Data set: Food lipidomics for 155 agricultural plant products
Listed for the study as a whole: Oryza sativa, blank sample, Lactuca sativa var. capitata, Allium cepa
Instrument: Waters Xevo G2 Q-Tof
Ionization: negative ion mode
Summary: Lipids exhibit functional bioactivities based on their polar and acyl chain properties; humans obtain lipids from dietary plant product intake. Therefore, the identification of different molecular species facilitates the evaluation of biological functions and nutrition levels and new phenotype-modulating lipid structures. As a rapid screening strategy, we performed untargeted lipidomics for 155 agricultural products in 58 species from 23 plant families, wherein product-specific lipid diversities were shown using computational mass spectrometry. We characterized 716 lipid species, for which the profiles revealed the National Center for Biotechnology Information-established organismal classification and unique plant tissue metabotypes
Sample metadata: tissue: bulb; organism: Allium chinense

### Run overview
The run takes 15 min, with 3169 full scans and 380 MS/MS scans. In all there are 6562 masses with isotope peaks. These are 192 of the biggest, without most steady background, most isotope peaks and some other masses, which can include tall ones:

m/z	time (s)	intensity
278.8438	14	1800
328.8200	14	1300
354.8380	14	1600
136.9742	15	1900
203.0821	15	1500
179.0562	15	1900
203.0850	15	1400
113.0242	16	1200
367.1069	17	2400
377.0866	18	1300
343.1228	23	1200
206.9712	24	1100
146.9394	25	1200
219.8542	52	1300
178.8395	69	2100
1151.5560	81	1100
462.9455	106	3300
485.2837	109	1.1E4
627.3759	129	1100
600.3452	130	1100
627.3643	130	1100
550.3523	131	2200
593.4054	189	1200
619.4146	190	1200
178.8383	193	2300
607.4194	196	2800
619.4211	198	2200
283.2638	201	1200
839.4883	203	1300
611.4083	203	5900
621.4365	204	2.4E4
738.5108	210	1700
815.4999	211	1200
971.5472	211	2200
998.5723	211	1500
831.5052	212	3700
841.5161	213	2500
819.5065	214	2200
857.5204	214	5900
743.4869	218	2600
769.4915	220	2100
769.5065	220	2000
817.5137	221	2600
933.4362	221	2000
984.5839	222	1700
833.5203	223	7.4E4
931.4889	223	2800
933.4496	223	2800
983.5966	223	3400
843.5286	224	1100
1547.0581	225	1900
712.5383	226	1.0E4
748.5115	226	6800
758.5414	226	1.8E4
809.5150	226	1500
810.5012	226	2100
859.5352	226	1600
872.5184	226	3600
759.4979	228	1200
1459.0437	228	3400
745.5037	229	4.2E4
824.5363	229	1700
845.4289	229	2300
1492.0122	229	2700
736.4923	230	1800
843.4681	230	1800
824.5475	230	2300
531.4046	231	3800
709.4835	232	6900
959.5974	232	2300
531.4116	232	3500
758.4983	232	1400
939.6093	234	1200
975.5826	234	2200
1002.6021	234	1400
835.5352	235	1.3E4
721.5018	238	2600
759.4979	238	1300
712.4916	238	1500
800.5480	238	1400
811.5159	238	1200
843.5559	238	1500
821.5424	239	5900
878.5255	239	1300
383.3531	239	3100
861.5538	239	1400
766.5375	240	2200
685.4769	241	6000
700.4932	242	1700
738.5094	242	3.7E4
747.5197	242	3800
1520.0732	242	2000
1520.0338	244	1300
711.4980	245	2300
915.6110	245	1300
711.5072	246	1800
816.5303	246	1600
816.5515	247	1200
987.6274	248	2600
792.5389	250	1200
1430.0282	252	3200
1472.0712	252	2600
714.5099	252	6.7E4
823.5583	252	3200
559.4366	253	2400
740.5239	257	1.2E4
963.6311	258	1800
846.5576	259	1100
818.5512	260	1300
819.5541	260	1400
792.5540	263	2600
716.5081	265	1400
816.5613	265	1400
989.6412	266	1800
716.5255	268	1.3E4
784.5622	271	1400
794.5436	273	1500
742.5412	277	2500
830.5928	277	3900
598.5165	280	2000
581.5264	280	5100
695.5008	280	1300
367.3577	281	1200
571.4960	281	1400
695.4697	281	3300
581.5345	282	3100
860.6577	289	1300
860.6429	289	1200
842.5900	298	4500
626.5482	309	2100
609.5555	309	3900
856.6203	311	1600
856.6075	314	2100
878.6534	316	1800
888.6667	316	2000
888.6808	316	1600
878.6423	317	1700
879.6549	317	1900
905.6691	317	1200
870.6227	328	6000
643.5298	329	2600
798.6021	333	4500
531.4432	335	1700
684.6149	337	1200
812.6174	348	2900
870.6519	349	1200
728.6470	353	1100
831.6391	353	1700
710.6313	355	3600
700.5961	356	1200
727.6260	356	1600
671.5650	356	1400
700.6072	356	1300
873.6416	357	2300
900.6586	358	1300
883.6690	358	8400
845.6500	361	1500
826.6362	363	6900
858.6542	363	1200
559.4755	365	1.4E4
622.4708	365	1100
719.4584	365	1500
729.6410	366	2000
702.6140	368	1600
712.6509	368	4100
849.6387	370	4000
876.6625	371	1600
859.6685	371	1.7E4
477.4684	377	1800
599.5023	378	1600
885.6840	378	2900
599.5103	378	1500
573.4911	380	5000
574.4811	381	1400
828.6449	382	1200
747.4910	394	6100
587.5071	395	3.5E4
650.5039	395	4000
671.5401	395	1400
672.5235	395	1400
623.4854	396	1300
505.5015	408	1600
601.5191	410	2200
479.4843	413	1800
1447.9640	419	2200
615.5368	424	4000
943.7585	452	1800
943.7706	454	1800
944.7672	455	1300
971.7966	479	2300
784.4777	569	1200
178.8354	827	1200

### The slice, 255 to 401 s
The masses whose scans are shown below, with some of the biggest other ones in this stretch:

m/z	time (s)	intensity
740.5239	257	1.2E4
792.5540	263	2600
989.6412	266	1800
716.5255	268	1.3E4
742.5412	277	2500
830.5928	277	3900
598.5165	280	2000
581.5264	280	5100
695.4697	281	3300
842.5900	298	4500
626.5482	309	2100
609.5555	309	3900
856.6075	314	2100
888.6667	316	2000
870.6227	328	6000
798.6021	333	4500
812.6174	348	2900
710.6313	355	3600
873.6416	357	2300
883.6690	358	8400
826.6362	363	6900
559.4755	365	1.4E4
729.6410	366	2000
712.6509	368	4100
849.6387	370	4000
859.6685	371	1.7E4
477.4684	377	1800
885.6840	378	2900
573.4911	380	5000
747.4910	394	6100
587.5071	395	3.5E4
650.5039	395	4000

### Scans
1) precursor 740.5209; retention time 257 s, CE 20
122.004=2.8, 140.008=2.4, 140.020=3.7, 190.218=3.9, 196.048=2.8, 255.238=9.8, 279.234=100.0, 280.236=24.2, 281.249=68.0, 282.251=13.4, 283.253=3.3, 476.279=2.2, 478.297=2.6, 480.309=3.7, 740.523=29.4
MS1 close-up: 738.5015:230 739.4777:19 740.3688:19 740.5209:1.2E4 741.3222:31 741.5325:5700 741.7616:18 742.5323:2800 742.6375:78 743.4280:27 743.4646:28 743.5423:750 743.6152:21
Ion C41H75NO8P-, likely [M-H]- of C41H76NO8P; structure open. Class: Glycerophospholipids.
Annotated peaks:
- m/z 279.234 C18H31O2-
- m/z 281.249 C18H33O2-
- m/z 740.523 C41H75NO8P- (precursor)

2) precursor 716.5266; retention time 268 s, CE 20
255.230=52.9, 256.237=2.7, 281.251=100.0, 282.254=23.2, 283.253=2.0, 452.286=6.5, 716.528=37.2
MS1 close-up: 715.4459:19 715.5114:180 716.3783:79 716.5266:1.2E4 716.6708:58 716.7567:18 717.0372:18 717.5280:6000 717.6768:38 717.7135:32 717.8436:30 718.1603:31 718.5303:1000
Ion C39H75NO8P-, likely [M-H]- of C39H76NO8P; structure open. Class: Glycerophospholipids.
Annotated peaks:
- m/z 255.230 C16H31O2-
- m/z 281.251 C18H33O2-
- m/z 716.528 C39H75NO8P- (precursor)

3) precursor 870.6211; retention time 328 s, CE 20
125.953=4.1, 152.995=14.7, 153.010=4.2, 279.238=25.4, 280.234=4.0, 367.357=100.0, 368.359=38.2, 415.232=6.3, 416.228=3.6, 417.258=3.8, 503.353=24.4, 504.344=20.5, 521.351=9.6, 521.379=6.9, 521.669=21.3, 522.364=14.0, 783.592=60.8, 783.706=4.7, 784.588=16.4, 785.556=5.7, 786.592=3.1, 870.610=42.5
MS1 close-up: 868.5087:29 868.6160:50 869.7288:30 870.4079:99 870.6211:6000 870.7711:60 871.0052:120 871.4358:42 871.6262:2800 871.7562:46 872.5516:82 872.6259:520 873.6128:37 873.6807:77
Ion C48H89NO10P-, likely [M-H]- of C48H90NO10P; structure open. Class: Glycerophospholipids.
Annotated peaks:
- m/z 152.995 C3H6O5P-
- m/z 367.357 C24H47O2-
- m/z 503.353 C27H52O6P-
- m/z 504.344 C26H51NO6P-
- m/z 521.351 C30H49O7-
- m/z 521.379 C31H54O4P-
- m/z 785.556 C47H78O7P-

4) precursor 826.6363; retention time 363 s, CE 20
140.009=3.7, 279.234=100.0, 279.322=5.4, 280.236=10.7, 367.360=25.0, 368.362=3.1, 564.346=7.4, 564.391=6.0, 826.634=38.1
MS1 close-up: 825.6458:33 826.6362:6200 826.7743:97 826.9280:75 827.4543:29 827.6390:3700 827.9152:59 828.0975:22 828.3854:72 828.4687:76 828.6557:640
Ion C47H89NO8P-, likely [M-H]- of C47H90NO8P; structure open. Class: Glycerophospholipids.
Annotated peaks:
- m/z 279.234 C18H31O2-
- m/z 367.360 C24H47O2-
- m/z 826.634 C47H89NO8P- (precursor)

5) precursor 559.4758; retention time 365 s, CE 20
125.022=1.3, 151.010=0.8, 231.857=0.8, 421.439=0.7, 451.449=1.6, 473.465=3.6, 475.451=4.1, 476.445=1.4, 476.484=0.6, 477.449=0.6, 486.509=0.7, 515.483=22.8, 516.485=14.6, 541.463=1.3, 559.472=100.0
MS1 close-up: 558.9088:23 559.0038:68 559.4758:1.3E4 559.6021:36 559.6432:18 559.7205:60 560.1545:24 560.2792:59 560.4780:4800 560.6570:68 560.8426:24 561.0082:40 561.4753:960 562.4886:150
Ion C36H63O4-, likely [M-H]- of C36H64O4; structure open. Class: Organooxygen compounds.
Annotated peaks:
- m/z 451.449 C30H59O2-
- m/z 475.451 C32H59O2- loss of C4H4O2
- m/z 515.483 C35H63O2- loss of CO2
- m/z 541.463 C36H61O3- loss of H2O
- m/z 559.472 C36H63O4- (precursor)

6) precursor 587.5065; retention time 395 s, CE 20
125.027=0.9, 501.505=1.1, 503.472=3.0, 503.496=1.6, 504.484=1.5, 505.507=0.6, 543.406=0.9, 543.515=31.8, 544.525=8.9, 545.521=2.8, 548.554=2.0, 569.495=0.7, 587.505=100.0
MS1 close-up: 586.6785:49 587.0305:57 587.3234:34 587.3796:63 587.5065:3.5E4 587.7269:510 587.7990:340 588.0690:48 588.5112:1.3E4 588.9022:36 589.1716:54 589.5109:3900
Ion C38H67O4-, likely [M-H]- of C38H68O4; structure open. This scan alone may not settle the call.
Annotated peaks:
- m/z 543.515 C37H67O2- loss of CO2
- m/z 587.505 C38H67O4- (precursor)

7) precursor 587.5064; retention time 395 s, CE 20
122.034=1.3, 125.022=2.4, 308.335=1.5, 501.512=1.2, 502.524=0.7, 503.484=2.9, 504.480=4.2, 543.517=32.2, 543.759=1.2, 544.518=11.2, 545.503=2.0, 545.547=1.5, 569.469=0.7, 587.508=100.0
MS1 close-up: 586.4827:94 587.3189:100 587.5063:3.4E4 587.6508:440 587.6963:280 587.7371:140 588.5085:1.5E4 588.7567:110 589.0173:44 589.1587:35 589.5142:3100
Ion C38H67O4-, likely [M-H]- of C38H68O4; structure open. This scan alone may not settle the call.
Annotated peaks:
- m/z 503.484 C34H63O2- loss of C4H4O2
- m/z 543.517 C37H67O2- loss of CO2
- m/z 587.508 C38H67O4- (precursor)

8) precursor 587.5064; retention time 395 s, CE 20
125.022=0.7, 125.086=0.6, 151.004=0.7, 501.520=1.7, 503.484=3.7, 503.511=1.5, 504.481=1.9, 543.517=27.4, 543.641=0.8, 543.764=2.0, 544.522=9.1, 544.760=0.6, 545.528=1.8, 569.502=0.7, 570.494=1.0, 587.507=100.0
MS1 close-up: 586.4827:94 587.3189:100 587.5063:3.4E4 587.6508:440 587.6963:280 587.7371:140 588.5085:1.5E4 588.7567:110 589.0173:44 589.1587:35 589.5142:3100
Ion C38H67O4-, likely [M-H]- of C38H68O4; structure open. This scan alone may not settle the call.
Annotated peaks:
- m/z 503.484 C34H63O2- loss of C4H4O2
- m/z 543.517 C37H67O2- loss of CO2
- m/z 587.507 C38H67O4- (precursor)

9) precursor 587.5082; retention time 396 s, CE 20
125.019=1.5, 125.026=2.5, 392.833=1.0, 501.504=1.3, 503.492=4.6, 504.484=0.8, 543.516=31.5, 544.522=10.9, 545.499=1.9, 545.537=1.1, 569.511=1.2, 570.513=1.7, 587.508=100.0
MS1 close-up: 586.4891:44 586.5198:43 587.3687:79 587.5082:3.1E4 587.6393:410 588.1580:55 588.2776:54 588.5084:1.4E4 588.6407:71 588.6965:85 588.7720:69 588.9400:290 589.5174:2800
Ion C38H67O4-, likely [M-H]- of C38H68O4; structure open. This scan alone may not settle the call.
Annotated peaks:
- m/z 125.026 C6H5O3-
- m/z 501.504 C35H65O- loss of C3H2O3
- m/z 543.516 C37H67O2- loss of CO2
- m/z 545.499 C36H65O3- loss of C2H2O
- m/z 587.508 C38H67O4- (precursor)

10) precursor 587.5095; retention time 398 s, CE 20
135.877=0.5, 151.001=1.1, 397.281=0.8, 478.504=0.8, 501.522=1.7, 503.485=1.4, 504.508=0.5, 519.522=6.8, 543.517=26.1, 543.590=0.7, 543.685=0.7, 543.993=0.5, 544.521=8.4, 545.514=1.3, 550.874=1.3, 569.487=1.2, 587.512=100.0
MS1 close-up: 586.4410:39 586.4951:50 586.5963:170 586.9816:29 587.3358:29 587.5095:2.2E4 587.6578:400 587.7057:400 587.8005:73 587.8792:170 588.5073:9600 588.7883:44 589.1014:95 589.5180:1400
Ion C38H67O4-, likely [M-H]- of C38H68O4; structure open. This scan alone may not settle the call.
Annotated peaks:
- m/z 503.485 C34H63O2- loss of C4H4O2
- m/z 543.517 C37H67O2- loss of CO2

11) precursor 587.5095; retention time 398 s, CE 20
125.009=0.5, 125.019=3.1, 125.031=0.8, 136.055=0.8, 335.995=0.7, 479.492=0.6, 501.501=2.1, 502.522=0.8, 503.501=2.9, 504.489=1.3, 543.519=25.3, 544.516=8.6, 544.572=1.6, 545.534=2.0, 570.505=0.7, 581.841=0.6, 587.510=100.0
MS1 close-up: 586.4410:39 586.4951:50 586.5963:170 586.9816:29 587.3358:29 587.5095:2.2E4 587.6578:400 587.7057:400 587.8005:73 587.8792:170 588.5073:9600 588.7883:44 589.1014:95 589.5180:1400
Ion C38H67O4-, likely [M-H]- of C38H68O4; structure open. This scan alone may not settle the call.
Annotated peaks:
- m/z 501.501 C35H65O- loss of C3H2O3
- m/z 543.519 C37H67O2- loss of CO2
- m/z 587.510 C38H67O4- (precursor)

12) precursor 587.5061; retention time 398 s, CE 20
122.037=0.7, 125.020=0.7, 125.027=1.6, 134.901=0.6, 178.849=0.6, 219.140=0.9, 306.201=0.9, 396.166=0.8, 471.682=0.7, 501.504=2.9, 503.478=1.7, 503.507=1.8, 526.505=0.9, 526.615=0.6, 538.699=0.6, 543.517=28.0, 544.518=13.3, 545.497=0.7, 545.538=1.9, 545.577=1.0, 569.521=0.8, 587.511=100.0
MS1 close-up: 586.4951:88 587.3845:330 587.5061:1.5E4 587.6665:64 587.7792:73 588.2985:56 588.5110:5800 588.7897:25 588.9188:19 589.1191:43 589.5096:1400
Ion C38H67O4-, likely [M-H]- of C38H68O4; structure open. This scan alone may not settle the call.
Annotated peaks:
- m/z 501.504 C35H65O- loss of C3H2O3
- m/z 503.478 C34H63O2- loss of C4H4O2
- m/z 543.517 C37H67O2- loss of CO2
- m/z 587.511 C38H67O4- (precursor)

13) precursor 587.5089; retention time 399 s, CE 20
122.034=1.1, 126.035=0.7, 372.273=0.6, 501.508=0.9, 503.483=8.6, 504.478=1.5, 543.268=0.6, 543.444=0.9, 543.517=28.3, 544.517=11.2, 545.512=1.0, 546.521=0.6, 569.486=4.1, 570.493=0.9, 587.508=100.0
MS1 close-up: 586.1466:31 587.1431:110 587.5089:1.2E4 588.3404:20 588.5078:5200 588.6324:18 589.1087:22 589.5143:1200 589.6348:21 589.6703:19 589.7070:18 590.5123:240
Ion C38H67O4-, likely [M-H]- of C38H68O4; structure open. This scan alone may not settle the call.
Annotated peaks:
- m/z 503.483 C34H63O2- loss of C4H4O2
- m/z 543.517 C37H67O2- loss of CO2
- m/z 587.508 C38H67O4- (precursor)

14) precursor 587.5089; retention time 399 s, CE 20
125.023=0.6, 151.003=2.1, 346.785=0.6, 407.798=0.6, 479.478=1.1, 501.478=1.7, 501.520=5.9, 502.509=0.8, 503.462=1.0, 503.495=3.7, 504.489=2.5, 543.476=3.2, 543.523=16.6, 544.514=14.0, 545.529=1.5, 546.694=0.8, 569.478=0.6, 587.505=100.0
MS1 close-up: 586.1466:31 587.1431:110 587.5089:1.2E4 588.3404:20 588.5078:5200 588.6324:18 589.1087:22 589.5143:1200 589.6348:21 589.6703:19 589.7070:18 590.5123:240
The ion is C38H67O4-. This scan alone may not settle the call.

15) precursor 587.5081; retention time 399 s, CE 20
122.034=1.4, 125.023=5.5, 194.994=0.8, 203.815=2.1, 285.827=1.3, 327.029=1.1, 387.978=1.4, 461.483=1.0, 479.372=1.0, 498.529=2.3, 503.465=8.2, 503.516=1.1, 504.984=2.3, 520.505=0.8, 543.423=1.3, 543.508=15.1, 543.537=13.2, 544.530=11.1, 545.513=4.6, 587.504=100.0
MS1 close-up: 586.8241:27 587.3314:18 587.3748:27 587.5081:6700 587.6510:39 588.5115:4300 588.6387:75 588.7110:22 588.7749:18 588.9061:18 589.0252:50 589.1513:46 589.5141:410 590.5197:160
The ion is C38H67O4-. This scan alone may not settle the call.

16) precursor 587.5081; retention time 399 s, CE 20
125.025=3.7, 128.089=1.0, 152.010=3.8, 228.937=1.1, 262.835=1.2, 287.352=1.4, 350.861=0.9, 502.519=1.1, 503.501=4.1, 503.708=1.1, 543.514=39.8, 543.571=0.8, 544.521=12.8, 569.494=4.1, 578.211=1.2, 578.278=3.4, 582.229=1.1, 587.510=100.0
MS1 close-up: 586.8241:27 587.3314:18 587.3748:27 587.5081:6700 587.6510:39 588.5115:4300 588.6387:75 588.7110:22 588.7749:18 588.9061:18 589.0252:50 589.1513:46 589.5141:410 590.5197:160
Ion C38H67O4-, likely [M-H]- of C38H68O4; structure open. This scan alone may not settle the call.
Annotated peaks:
- m/z 125.025 C6H5O3-
- m/z 543.514 C37H67O2- loss of CO2
- m/z 569.494 C38H65O3- loss of H2O
- m/z 587.510 C38H67O4- (precursor)

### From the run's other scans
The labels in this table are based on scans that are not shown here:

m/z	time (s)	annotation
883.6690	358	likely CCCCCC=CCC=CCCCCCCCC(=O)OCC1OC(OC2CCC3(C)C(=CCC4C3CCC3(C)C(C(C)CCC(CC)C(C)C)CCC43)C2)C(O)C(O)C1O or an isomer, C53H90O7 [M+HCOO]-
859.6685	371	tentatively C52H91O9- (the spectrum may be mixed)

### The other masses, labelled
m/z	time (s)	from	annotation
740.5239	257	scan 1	probably C41H76NO8P [M-H]-
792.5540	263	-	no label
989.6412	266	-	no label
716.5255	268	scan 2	probably C39H76NO8P [M-H]-
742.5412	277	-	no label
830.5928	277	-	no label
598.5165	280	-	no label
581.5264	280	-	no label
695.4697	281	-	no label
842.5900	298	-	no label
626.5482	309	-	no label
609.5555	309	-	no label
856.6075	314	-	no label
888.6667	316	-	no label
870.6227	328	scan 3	probably C48H90NO10P [M-H]-
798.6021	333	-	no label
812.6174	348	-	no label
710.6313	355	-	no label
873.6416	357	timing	probably [M+Cl]- of the molecule that gives 883.6690 (C53H90O7)
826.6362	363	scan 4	probably C47H90NO8P [M-H]-
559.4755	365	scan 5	probably C36H64O4 [M-H]-
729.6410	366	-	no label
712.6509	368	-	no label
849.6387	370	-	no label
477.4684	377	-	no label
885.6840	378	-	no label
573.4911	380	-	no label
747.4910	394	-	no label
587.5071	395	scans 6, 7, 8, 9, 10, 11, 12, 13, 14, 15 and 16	probably C38H68O4 [M-H]-
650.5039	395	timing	probably [M+NO3]- of the molecule that gives 587.5071 (C38H68O4)

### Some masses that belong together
- At 358 s, 2 masses probably come from one molecule, likely CCCCCC=CCC=CCCCCCCCC(=O)OCC1OC(OC2CCC3(C)C(=CCC4C3CCC3(C)C(C(C)CCC(CC)C(C)C)CCC43)C2)C(O)C(O)C1O or an isomer (C53H90O7): 883.6690 [M+HCOO]- and 873.6416 [M+Cl]-.
- At 395 s, 2 masses probably come from one molecule, C38H68O4: 587.5071 [M-H]- and 650.5039 [M+NO3]-.